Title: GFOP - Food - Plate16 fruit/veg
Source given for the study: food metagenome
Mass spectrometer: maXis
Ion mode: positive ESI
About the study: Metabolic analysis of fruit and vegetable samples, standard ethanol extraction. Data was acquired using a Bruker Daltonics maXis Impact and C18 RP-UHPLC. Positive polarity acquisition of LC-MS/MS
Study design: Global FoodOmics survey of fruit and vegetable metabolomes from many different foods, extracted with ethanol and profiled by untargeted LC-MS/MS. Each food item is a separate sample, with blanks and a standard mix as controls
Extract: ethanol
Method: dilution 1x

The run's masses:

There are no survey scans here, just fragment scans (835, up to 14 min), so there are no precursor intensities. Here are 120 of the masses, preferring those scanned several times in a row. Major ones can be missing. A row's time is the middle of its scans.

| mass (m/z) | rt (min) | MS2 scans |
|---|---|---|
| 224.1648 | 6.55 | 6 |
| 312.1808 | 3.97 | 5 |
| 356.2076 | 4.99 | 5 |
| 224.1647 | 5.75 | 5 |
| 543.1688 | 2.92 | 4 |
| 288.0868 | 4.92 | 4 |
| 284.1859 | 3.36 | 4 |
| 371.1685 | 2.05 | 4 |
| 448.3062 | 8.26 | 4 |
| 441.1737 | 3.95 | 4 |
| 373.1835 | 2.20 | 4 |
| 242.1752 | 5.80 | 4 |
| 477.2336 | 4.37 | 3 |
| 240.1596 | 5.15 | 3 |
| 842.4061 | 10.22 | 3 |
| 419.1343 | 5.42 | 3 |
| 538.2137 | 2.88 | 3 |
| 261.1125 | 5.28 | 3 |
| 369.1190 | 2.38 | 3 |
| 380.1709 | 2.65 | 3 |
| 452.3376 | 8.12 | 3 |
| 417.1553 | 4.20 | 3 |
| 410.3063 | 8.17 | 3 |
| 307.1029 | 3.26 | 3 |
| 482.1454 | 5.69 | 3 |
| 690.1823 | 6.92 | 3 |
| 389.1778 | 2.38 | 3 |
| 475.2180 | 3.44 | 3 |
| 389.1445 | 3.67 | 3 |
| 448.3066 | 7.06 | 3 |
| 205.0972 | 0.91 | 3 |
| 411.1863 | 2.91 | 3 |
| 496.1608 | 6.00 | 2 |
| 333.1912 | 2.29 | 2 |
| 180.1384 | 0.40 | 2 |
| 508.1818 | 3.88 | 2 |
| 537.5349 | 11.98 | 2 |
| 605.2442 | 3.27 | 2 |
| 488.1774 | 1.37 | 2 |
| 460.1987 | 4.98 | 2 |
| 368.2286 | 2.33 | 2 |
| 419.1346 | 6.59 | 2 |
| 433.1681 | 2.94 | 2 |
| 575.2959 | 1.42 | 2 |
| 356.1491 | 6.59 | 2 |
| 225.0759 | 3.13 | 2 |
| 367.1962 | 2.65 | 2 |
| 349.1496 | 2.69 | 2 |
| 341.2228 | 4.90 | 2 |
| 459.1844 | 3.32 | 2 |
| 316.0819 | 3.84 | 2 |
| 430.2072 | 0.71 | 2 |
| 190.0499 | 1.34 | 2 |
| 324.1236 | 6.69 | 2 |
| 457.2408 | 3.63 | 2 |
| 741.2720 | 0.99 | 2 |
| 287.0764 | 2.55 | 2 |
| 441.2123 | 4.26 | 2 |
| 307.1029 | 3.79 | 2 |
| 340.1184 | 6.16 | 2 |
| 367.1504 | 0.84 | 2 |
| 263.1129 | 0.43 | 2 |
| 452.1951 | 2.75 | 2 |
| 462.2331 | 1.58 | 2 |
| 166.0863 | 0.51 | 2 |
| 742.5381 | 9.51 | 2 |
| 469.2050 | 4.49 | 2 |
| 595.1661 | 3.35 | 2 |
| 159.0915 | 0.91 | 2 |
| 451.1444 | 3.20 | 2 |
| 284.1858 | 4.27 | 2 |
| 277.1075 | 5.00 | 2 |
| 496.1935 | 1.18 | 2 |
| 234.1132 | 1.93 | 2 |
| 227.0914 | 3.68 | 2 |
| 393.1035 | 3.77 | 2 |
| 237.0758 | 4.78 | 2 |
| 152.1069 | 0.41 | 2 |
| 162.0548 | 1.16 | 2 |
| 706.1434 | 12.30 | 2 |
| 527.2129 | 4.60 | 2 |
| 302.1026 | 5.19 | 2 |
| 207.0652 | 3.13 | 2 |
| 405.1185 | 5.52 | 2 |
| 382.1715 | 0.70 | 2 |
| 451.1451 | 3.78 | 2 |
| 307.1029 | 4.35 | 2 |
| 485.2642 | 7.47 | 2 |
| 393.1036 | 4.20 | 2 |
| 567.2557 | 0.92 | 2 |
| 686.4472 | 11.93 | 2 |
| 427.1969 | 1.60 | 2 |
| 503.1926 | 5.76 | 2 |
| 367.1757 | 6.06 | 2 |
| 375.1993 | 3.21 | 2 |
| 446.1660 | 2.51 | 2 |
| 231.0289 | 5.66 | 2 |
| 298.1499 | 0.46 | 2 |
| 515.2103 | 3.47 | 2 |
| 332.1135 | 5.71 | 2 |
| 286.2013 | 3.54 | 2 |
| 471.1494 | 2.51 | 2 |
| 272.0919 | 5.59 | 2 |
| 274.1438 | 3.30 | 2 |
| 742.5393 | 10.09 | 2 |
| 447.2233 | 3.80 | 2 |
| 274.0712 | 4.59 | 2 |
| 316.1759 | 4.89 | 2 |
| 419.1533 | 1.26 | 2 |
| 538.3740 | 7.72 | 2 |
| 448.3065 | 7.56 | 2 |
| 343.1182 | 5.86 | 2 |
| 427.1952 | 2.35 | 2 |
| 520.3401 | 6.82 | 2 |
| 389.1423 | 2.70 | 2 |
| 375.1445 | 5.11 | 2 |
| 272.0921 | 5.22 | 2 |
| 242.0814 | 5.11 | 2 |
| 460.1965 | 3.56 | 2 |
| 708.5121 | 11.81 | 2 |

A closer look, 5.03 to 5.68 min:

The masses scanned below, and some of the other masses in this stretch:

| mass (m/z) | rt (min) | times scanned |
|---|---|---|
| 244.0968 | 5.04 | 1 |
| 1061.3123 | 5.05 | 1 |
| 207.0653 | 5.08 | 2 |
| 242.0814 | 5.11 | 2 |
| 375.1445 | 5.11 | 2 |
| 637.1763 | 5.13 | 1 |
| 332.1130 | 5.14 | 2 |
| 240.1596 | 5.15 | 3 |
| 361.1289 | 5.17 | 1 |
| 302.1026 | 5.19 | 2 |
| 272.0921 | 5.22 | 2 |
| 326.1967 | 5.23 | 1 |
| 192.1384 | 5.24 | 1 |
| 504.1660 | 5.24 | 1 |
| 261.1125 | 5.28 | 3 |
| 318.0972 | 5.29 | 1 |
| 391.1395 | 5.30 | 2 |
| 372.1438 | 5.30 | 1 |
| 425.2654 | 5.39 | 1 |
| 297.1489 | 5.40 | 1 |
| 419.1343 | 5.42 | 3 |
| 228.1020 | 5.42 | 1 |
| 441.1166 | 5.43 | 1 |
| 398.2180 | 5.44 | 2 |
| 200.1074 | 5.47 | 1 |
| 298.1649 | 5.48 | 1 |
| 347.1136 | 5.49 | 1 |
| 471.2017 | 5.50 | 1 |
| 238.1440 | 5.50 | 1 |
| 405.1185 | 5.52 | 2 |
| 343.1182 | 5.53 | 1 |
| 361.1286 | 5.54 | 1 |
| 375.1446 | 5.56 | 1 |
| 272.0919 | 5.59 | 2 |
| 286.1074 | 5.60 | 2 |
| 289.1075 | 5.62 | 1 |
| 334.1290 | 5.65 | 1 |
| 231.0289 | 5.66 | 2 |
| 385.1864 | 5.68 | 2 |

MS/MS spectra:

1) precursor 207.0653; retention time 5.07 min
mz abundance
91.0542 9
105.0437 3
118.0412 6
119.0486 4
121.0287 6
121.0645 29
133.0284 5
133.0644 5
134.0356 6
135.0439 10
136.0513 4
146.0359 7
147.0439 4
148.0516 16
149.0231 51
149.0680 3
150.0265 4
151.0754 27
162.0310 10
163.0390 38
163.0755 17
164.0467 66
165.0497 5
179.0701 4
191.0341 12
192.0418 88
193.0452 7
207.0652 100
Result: Putatively Citropten (C11H10O4, [M+H]+): c1c(OC)cc2oc(=O)ccc2c1OC.
Peak formulas, by exact mass: 207.0652 C11H11O4+ (precursor); 192.0418 C10H8O4+•; 191.0341 C10H7O4+ loss of CH4; 179.0701 C10H11O3+ loss of CO; 164.0467 C9H8O3+•; 163.0755 C10H11O2+ loss of CO2; 163.0390 C9H7O3+ loss of C2H4O; 162.0310 C9H6O3+•; 151.0754 C9H11O2+ loss of C2O2; 149.0231 C8H5O3+ loss of C3H6O; 148.0516 C9H8O2+•; 147.0439 C9H7O2+ loss of C2H4O2; 135.0439 C8H7O2+ loss of C3H4O2; 133.0644 C9H9O+ loss of C2H2O3; 133.0284 C8H5O2+ loss of C3H6O2; 121.0645 C8H9O+ loss of C3H2O3; 121.0287 C7H5O2+ loss of C4H6O2; 119.0486 C8H7O+ loss of C3H4O3

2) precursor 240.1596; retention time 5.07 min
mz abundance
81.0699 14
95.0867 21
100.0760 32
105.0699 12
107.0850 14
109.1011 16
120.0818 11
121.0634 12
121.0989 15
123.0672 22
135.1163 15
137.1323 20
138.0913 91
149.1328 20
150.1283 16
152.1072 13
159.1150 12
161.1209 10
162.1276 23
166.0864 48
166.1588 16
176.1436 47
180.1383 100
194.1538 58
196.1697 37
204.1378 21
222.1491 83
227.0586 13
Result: Likely formula C13H21NO3 ([M+H]+, ion C13H22NO3+). Confidence 0.81.
Peak formulas, by exact mass: 222.1491 C13H20NO2+ loss of H2O; 204.1378 C13H18NO+ loss of 2 H2O; 196.1697 C12H22NO+ loss of CO2; 194.1538 C12H20NO+ loss of CH2O2; 180.1383 C11H18NO+ loss of C2H4O2; 176.1436 C12H18N+ loss of CH2O2 + H2O; 166.1588 C11H20N+ loss of C2H2O3; 166.0864 C9H12NO2+ loss of C4H10O; 162.1276 C11H16N+ loss of C2H6O3; 152.1072 C9H14NO+ loss of C4H8O2; 150.1283 C10H16N+ loss of C3H6O3; 149.1328 C11H17+ loss of C2H5NO3; 138.0913 C8H12NO+ loss of C5H10O2; 137.1323 C10H17+ loss of C3H5NO3; 135.1163 C10H15+ loss of C3H7NO3; 123.0672 C7H9NO+•; 109.1011 C8H13+ loss of C5H9NO3; 107.0850 C8H11+ loss of C5H11NO3; 105.0699 C8H9+ loss of C5H13NO3; 100.0760 C5H10NO+ loss of C8H12O2; 81.0699 C6H9+ loss of C7H13NO3

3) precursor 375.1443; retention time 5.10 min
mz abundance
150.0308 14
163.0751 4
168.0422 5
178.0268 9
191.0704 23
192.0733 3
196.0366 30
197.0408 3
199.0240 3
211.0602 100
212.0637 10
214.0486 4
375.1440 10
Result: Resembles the [M+H]+ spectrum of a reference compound (COc1ccc(C=CC(=O)c2ccc(OC)cc2OC)c(OC)c1, m/z 329.1384); the precursor differs by +CH2O2. Formula C20H22O7, [M+H]+. Treat the relationship as a lead only.
Peak formulas, by exact mass: 375.1440 C20H23O7+ (precursor); 211.0602 C10H11O5+ loss of C10H12O2; 196.0366 C9H8O5+•; 191.0704 C11H11O3+ loss of C9H12O4; 163.0751 C10H11O2+; 150.0308 C8H6O3+•

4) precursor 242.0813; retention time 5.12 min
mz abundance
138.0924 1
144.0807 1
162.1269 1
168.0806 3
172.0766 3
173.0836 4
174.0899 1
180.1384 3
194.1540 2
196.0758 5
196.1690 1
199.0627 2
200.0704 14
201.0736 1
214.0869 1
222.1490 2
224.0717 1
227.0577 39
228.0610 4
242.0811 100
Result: Likely formula C14H11NO3 ([M+H]+, ion C14H12NO3+). Confidence 0.98. Class: Quinolines and derivatives.
Peak formulas, by exact mass: 242.0811 C14H12NO3+ (precursor); 227.0577 C13H9NO3+•; 200.0704 C12H10NO2+ loss of C2H2O; 196.0758 C13H10NO+ loss of CH2O2; 168.0806 C12H10N+ loss of C2H2O3
Structure candidates for C14H11NO3 [M+H]+, most likely first: 1,3-dihydroxy-N-methylacridone, Cn1c2ccccc2c(=O)c2c(O)cc(O)cc21 (49%); 3,8-dihydroxy-5-methylphenanthridin-6-one, Cn1c(=O)c2cc(O)ccc2c2ccc(O)cc21 (6%); 1,3-dihydroxy-8-methyl-10H-acridin-9-one, Cc1cccc2[nH]c3cc(O)cc(O)c3c(=O)c12 (5%); other (40%)

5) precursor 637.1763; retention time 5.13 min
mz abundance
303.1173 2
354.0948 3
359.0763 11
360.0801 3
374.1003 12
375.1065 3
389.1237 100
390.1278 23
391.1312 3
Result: Likely formula C29H32O16 ([M+H]+, ion C29H33O16+). Confidence 0.97.
Peak formulas, by exact mass: 389.1237 C20H21O8+; 374.1003 C19H18O8+•; 359.0763 C18H15O8+

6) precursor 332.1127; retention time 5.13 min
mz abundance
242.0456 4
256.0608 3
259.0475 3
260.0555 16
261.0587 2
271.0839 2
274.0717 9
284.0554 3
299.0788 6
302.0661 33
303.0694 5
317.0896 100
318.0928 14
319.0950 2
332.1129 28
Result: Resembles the [M+H]+ spectrum of buxifoliadine-H (COc1c(O)ccc2c(=O)c3c(O)cc(O)c(OC)c3n(C)c12, m/z 318.0972); the precursor differs by +CH2. That gives C17H17NO6 ([M+H]+). Treat the relationship as a lead only.
Peak formulas, by exact mass: 332.1129 C17H18NO6+ (precursor); 317.0896 C16H15NO6+•; 302.0661 C15H12NO6+ loss of C2H6; 284.0554 C15H10NO5+; 274.0717 C14H12NO5+ loss of C3H6O; 260.0555 C13H10NO5+ loss of C4H8O; 256.0608 C14H10NO4+ loss of C3H8O2

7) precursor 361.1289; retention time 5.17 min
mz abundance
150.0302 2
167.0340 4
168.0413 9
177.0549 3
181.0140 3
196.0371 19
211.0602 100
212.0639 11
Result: Likely formula C19H20O7 ([M+H]+, ion C19H21O7+). Confidence 0.99.
Peak formulas, by exact mass: 211.0602 C10H11O5+ loss of C9H10O2; 196.0371 C9H8O5+•

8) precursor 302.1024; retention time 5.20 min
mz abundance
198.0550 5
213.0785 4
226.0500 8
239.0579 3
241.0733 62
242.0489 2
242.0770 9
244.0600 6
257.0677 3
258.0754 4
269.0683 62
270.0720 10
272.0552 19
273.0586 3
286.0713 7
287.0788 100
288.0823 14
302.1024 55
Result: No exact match. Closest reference: 2-hydroxy-1,3-dimethoxy-10-methylacridin-9-one, COc1cc2c(c(OC)c1O)c(=O)c1ccccc1n2C ([M+H]+ 286.1074), shifted by +15.9949 (+O). Formula C16H15NO5, [M+H]+. Reads as an extra oxygen (hydroxylated or oxidized form). The scaffold is a hypothesis.
Peak formulas, by exact mass: 302.1024 C16H16NO5+ (precursor); 287.0788 C15H13NO5+•; 286.0713 C15H12NO5+ loss of CH4; 272.0552 C14H10NO5+ loss of C2H6; 269.0683 C15H11NO4+•; 258.0754 C14H12NO4+ loss of C2H4O; 244.0600 C13H10NO4+ loss of C3H6O; 241.0733 C14H11NO3+•; 226.0500 C13H8NO3+ loss of C3H8O2; 198.0550 C12H8NO2+ loss of C4H8O3

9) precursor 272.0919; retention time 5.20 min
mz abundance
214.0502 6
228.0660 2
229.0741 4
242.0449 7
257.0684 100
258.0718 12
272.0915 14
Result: Likely formula C15H13NO4 ([M+H]+, ion C15H14NO4+). Confidence 1.00.
Peak formulas, by exact mass: 272.0915 C15H14NO4+ (precursor); 257.0684 C14H11NO4+•; 242.0449 C13H8NO4+ loss of C2H6; 214.0502 C12H8NO3+ loss of C3H6O

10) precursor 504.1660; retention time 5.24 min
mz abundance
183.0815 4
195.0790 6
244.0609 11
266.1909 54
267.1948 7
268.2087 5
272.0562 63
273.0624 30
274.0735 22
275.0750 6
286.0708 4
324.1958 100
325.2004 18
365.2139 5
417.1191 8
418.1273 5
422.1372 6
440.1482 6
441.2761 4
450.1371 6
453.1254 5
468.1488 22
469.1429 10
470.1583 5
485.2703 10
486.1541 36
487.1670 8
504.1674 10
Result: Ion formula probably C28H26NO8+.

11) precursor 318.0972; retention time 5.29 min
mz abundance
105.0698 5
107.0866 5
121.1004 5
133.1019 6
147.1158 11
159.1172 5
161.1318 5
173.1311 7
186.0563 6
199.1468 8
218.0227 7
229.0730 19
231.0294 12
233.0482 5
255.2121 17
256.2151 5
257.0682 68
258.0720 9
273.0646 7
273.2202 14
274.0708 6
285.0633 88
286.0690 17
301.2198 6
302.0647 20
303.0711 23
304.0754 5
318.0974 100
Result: Likely formula C16H15NO6 ([M+H]+, ion C16H16NO6+). Confidence 0.80.
Peak formulas, by exact mass: 318.0974 C16H16NO6+ (precursor); 302.0647 C15H12NO6+ loss of CH4; 285.0633 C15H11NO5+•; 274.0708 C14H12NO5+ loss of C2H4O; 257.0682 C14H11NO4+•; 231.0294 C12H7O5+ loss of C4H9NO; 229.0730 C13H11NO3+•; 133.1019 C10H13+ loss of C6H3NO6; 105.0698 C8H9+

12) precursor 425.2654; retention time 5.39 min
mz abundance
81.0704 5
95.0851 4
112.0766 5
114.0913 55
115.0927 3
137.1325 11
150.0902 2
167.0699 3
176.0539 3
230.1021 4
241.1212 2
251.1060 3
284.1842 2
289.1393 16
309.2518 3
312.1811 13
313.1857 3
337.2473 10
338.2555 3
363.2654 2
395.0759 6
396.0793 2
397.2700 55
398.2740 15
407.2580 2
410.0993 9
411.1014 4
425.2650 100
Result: Ion formula probably C22H37N2O6+. Confidence 0.59.
Peak formulas, by exact mass: 425.2650 C22H37N2O6+ (precursor); 397.2700 C21H37N2O5+ loss of CO; 363.2654 C21H35N2O3+ loss of CH2O3; 337.2473 C19H33N2O3+ loss of C3H4O3; 312.1811 C16H26NO5+ loss of C6H11NO; 289.1393 C12H21N2O6+ loss of C10H16; 230.1021 C10H16NO5+ loss of C12H21NO; 167.0699 C9H11O3+; 150.0902 C9H12NO+; 137.1325 C10H17+; 114.0913 C6H12NO+; 112.0766 C6H10NO+; 95.0851 C7H11+; 81.0704 C6H9+

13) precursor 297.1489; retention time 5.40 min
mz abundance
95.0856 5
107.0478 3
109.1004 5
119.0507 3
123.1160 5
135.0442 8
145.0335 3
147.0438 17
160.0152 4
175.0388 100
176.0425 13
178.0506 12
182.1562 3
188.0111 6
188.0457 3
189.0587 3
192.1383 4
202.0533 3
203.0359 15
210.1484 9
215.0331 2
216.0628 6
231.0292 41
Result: Ion formula probably C19H21O3+. Confidence 0.75.
Peak formulas, by exact mass: 175.0388 C10H7O3+ loss of C9H14; 147.0438 C9H7O2+ loss of C10H14O; 135.0442 C8H7O2+ loss of C11H14O; 123.1160 C9H15+ loss of C10H6O3; 109.1004 C8H13+ loss of C11H8O3; 95.0856 C7H11+

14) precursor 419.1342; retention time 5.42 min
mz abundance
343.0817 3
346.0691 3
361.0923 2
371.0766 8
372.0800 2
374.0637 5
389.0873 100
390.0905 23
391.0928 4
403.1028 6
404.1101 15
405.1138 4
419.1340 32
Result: Tentatively 7-Hydroxy-3,3',4',5,6,8-hexamethoxyflavone, COc1ccc(-c2oc3c(OC)c(O)c(OC)c(OC)c3c(=O)c2OC)cc1OC or a related isomer (C21H22O9, [M+H]+). Confidence 0.53.
Peak formulas, by exact mass: 419.1340 C21H23O9+ (precursor); 404.1101 C20H20O9+•; 403.1028 C20H19O9+ loss of CH4; 389.0873 C19H17O9+ loss of C2H6; 371.0766 C19H15O8+

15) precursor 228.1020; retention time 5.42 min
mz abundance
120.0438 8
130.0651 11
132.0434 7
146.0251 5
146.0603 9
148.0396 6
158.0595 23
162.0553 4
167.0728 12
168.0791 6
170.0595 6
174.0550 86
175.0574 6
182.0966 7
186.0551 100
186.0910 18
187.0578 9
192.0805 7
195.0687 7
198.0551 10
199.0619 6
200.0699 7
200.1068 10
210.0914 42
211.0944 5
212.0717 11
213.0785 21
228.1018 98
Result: Likely 2,2-dimethyl-4aH-pyrano[3,2-c]quinolin-5-one, CC1(C)C=CC2C(=O)N=c3ccccc3=C2O1 (C14H13NO2, [M+H]+). Confidence 0.72.
Peak formulas, by exact mass: 228.1018 C14H14NO2+ (precursor); 213.0785 C13H11NO2+•; 210.0914 C14H12NO+ loss of H2O; 200.1068 C13H14NO+ loss of CO; 200.0699 C12H10NO2+ loss of C2H4; 198.0551 C12H8NO2+ loss of C2H6; 192.0805 C14H10N+ loss of 2 H2O; 186.0910 C12H12NO+ loss of C2H2O; 186.0551 C11H8NO2+ loss of C3H6; 182.0966 C13H12N+ loss of CH2O2; 174.0550 C10H8NO2+ loss of C4H6; 170.0595 C11H8NO+ loss of C3H6O; 167.0728 C12H9N+•; 162.0553 C9H8NO2+ loss of C5H6; 158.0595 C10H8NO+ loss of C4H6O; 148.0396 C8H6NO2+ loss of C6H8; 146.0603 C9H8NO+ loss of C5H6O; 132.0434 C8H6NO+ loss of C6H8O; 130.0651 C9H8N+ loss of C5H6O2; 120.0438 C7H6NO+ loss of C7H8O
Structure candidates for C14H13NO2 [M+H]+, most likely first: 2,2-dimethyl-4aH-pyrano[3,2-c]quinolin-5-one, CC1(C)C=CC2C(=O)N=c3ccccc3=C2O1 (72%); other (28%)

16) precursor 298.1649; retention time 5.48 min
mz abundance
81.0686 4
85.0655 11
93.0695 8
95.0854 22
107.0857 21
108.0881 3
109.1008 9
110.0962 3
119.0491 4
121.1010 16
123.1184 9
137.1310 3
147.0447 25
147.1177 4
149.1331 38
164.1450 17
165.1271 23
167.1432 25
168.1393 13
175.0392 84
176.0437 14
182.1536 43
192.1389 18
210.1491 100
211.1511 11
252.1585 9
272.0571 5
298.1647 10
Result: Likely formula C15H23NO5 ([M+H]+, ion C15H24NO5+). Confidence 0.82.
Peak formulas, by exact mass: 298.1647 C15H24NO5+ (precursor); 252.1585 C14H22NO3+ loss of CH2O2; 210.1491 C12H20NO2+ loss of C3H4O3; 192.1389 C12H18NO+ loss of C3H6O4; 182.1536 C11H20NO+ loss of C4H4O4; 167.1432 C11H19O+ loss of C4H5NO4; 165.1271 C11H17O+ loss of C4H7NO4; 149.1331 C11H17+ loss of C4H7NO5; 147.0447 C9H7O2+; 121.1010 C9H13+ loss of C6H11NO5; 109.1008 C8H13+ loss of C7H11NO5; 107.0857 C8H11+ loss of C7H13NO5; 95.0854 C7H11+; 93.0695 C7H9+; 85.0655 C5H9O+

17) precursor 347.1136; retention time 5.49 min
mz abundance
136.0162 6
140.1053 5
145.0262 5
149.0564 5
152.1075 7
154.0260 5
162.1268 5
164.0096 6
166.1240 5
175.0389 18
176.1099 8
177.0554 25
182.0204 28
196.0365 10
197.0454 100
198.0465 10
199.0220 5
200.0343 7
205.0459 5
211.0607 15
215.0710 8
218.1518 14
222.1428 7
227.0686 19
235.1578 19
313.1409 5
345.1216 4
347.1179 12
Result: Ion formula probably C18H19O7+.

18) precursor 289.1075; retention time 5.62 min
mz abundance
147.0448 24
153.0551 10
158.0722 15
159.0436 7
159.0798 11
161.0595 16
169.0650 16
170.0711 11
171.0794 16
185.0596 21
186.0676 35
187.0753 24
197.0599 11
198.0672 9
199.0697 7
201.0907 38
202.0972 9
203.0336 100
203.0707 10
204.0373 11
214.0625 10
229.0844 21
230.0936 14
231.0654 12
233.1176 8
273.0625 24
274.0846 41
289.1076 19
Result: Likely formula C16H16O5 ([M+H]+, ion C16H17O5+). Confidence 0.89.
Peak formulas, by exact mass: 289.1076 C16H17O5+ (precursor); 233.1176 C14H17O3+ loss of C2O2; 231.0654 C13H11O4+ loss of C3H6O; 230.0936 C14H14O3+•; 203.0707 C12H11O3+ loss of C4H6O2; 203.0336 C11H7O4+ loss of C5H10O; 201.0907 C13H13O2+ loss of C3H4O3; 197.0599 C13H9O2+ loss of C3H8O3; 187.0753 C12H11O2+ loss of C4H6O3; 186.0676 C12H10O2+•; 185.0596 C12H9O2+ loss of C4H8O3; 171.0794 C12H11O+ loss of C4H6O4; 169.0650 C12H9O+ loss of C4H8O4; 161.0595 C10H9O2+ loss of C6H8O3; 159.0798 C11H11O+ loss of C5H6O4; 159.0436 C10H7O2+ loss of C6H10O3; 158.0722 C11H10O+•; 153.0551 C8H9O3+ loss of C8H8O2; 147.0448 C9H7O2+ loss of C7H10O3

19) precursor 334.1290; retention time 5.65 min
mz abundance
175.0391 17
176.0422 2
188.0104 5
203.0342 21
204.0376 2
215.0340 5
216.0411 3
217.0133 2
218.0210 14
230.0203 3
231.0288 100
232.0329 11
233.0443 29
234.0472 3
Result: [M+NH4]+ of C17H16O6; probably Byakangelicol, COc1c2ccoc2c(OCC2OC2(C)C)c2oc(=O)ccc12 or a near isomer. Confidence 0.74.
Peak formulas, by exact mass: 233.0443 C12H9O5+ loss of C5H11NO; 231.0288 C12H7O5+ loss of C5H13NO; 218.0210 C11H6O5+•; 215.0340 C12H7O4+ loss of C5H13NO2; 203.0342 C11H7O4+ loss of C6H13NO2; 175.0391 C10H7O3+ loss of C7H13NO3
Structure candidates for C17H16O6 [M+NH4]+, most likely first: Byakangelicol, COc1c2ccoc2c(OCC2OC2(C)C)c2oc(=O)ccc12 (41%); Isobyakangelicol, COc1c2ccoc2c(OCC(=O)C(C)C)c2oc(=O)ccc12 (19%); Apaensin, C=C(C)C(O)COc1c2ccoc2c(OC)c2oc(=O)ccc12 (11%); other (29%)

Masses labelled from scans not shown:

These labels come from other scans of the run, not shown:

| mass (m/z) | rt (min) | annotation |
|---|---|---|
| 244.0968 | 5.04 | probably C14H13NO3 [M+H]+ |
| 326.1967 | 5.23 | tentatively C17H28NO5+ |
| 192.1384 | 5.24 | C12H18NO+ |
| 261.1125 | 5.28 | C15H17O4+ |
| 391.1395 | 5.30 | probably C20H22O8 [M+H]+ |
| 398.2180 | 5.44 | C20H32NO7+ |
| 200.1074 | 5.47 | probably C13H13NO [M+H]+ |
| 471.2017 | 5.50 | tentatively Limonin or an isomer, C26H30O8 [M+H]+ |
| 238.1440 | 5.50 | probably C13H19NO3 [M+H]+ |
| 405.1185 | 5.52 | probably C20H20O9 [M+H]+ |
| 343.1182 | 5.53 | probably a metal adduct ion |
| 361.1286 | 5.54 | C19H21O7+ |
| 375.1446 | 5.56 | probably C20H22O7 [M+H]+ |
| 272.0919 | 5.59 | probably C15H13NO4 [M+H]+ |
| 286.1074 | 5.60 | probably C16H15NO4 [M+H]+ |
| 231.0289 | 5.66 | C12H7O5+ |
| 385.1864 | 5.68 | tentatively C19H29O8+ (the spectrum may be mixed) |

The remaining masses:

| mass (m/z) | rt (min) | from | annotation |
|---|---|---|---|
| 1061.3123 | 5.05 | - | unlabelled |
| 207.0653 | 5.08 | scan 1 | putatively Citropten, C11H10O4 [M+H]+ |
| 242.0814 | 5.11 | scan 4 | probably C14H11NO3 [M+H]+ |
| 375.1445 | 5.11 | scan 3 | probably C20H22O7 [M+H]+ |
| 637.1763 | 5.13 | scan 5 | probably C29H32O16 [M+H]+ |
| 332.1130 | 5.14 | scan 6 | probably C17H17NO6 [M+H]+ |
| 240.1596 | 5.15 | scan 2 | probably C13H21NO3 [M+H]+ |
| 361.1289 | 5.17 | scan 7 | probably C19H20O7 [M+H]+ |
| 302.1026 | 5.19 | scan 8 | probably C16H15NO5 [M+H]+ |
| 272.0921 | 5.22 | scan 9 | probably C15H13NO4 [M+H]+ |
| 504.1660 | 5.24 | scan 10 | tentatively C28H26NO8+ |
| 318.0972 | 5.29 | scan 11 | probably C16H15NO6 [M+H]+ |
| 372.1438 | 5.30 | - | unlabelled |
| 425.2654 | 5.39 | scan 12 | tentatively C22H37N2O6+ |
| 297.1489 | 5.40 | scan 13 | tentatively C19H21O3+ |
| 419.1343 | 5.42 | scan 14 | tentatively 7-Hydroxy-3,3',4',5,6,8-hexamethoxyflavone or an isomer, C21H22O9 [M+H]+ |
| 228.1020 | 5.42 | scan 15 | likely 2,2-dimethyl-4aH-pyrano[3,2-c]quinolin-5-one, C14H13NO2 [M+H]+ |
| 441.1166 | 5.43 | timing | probably [M+Na]+ of the molecule that gives 419.1343 (tentatively 7-Hydroxy-3,3',4',5,6,8-hexamethoxyflavone or an isomer) |
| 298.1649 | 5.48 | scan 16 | probably C15H23NO5 [M+H]+ |
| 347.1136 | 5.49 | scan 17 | tentatively C18H19O7+ |
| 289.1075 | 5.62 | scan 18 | probably C16H16O5 [M+H]+ |
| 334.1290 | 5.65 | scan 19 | likely Byakangelicol or an isomer, C17H16O6 [M+NH4]+ |

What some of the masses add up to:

- At 5.42 min, 2 masses probably come from one molecule, tentatively 7-Hydroxy-3,3',4',5,6,8-hexamethoxyflavone or an isomer (C21H22O9): 419.1343 [M+H]+ and 441.1166 [M+Na]+.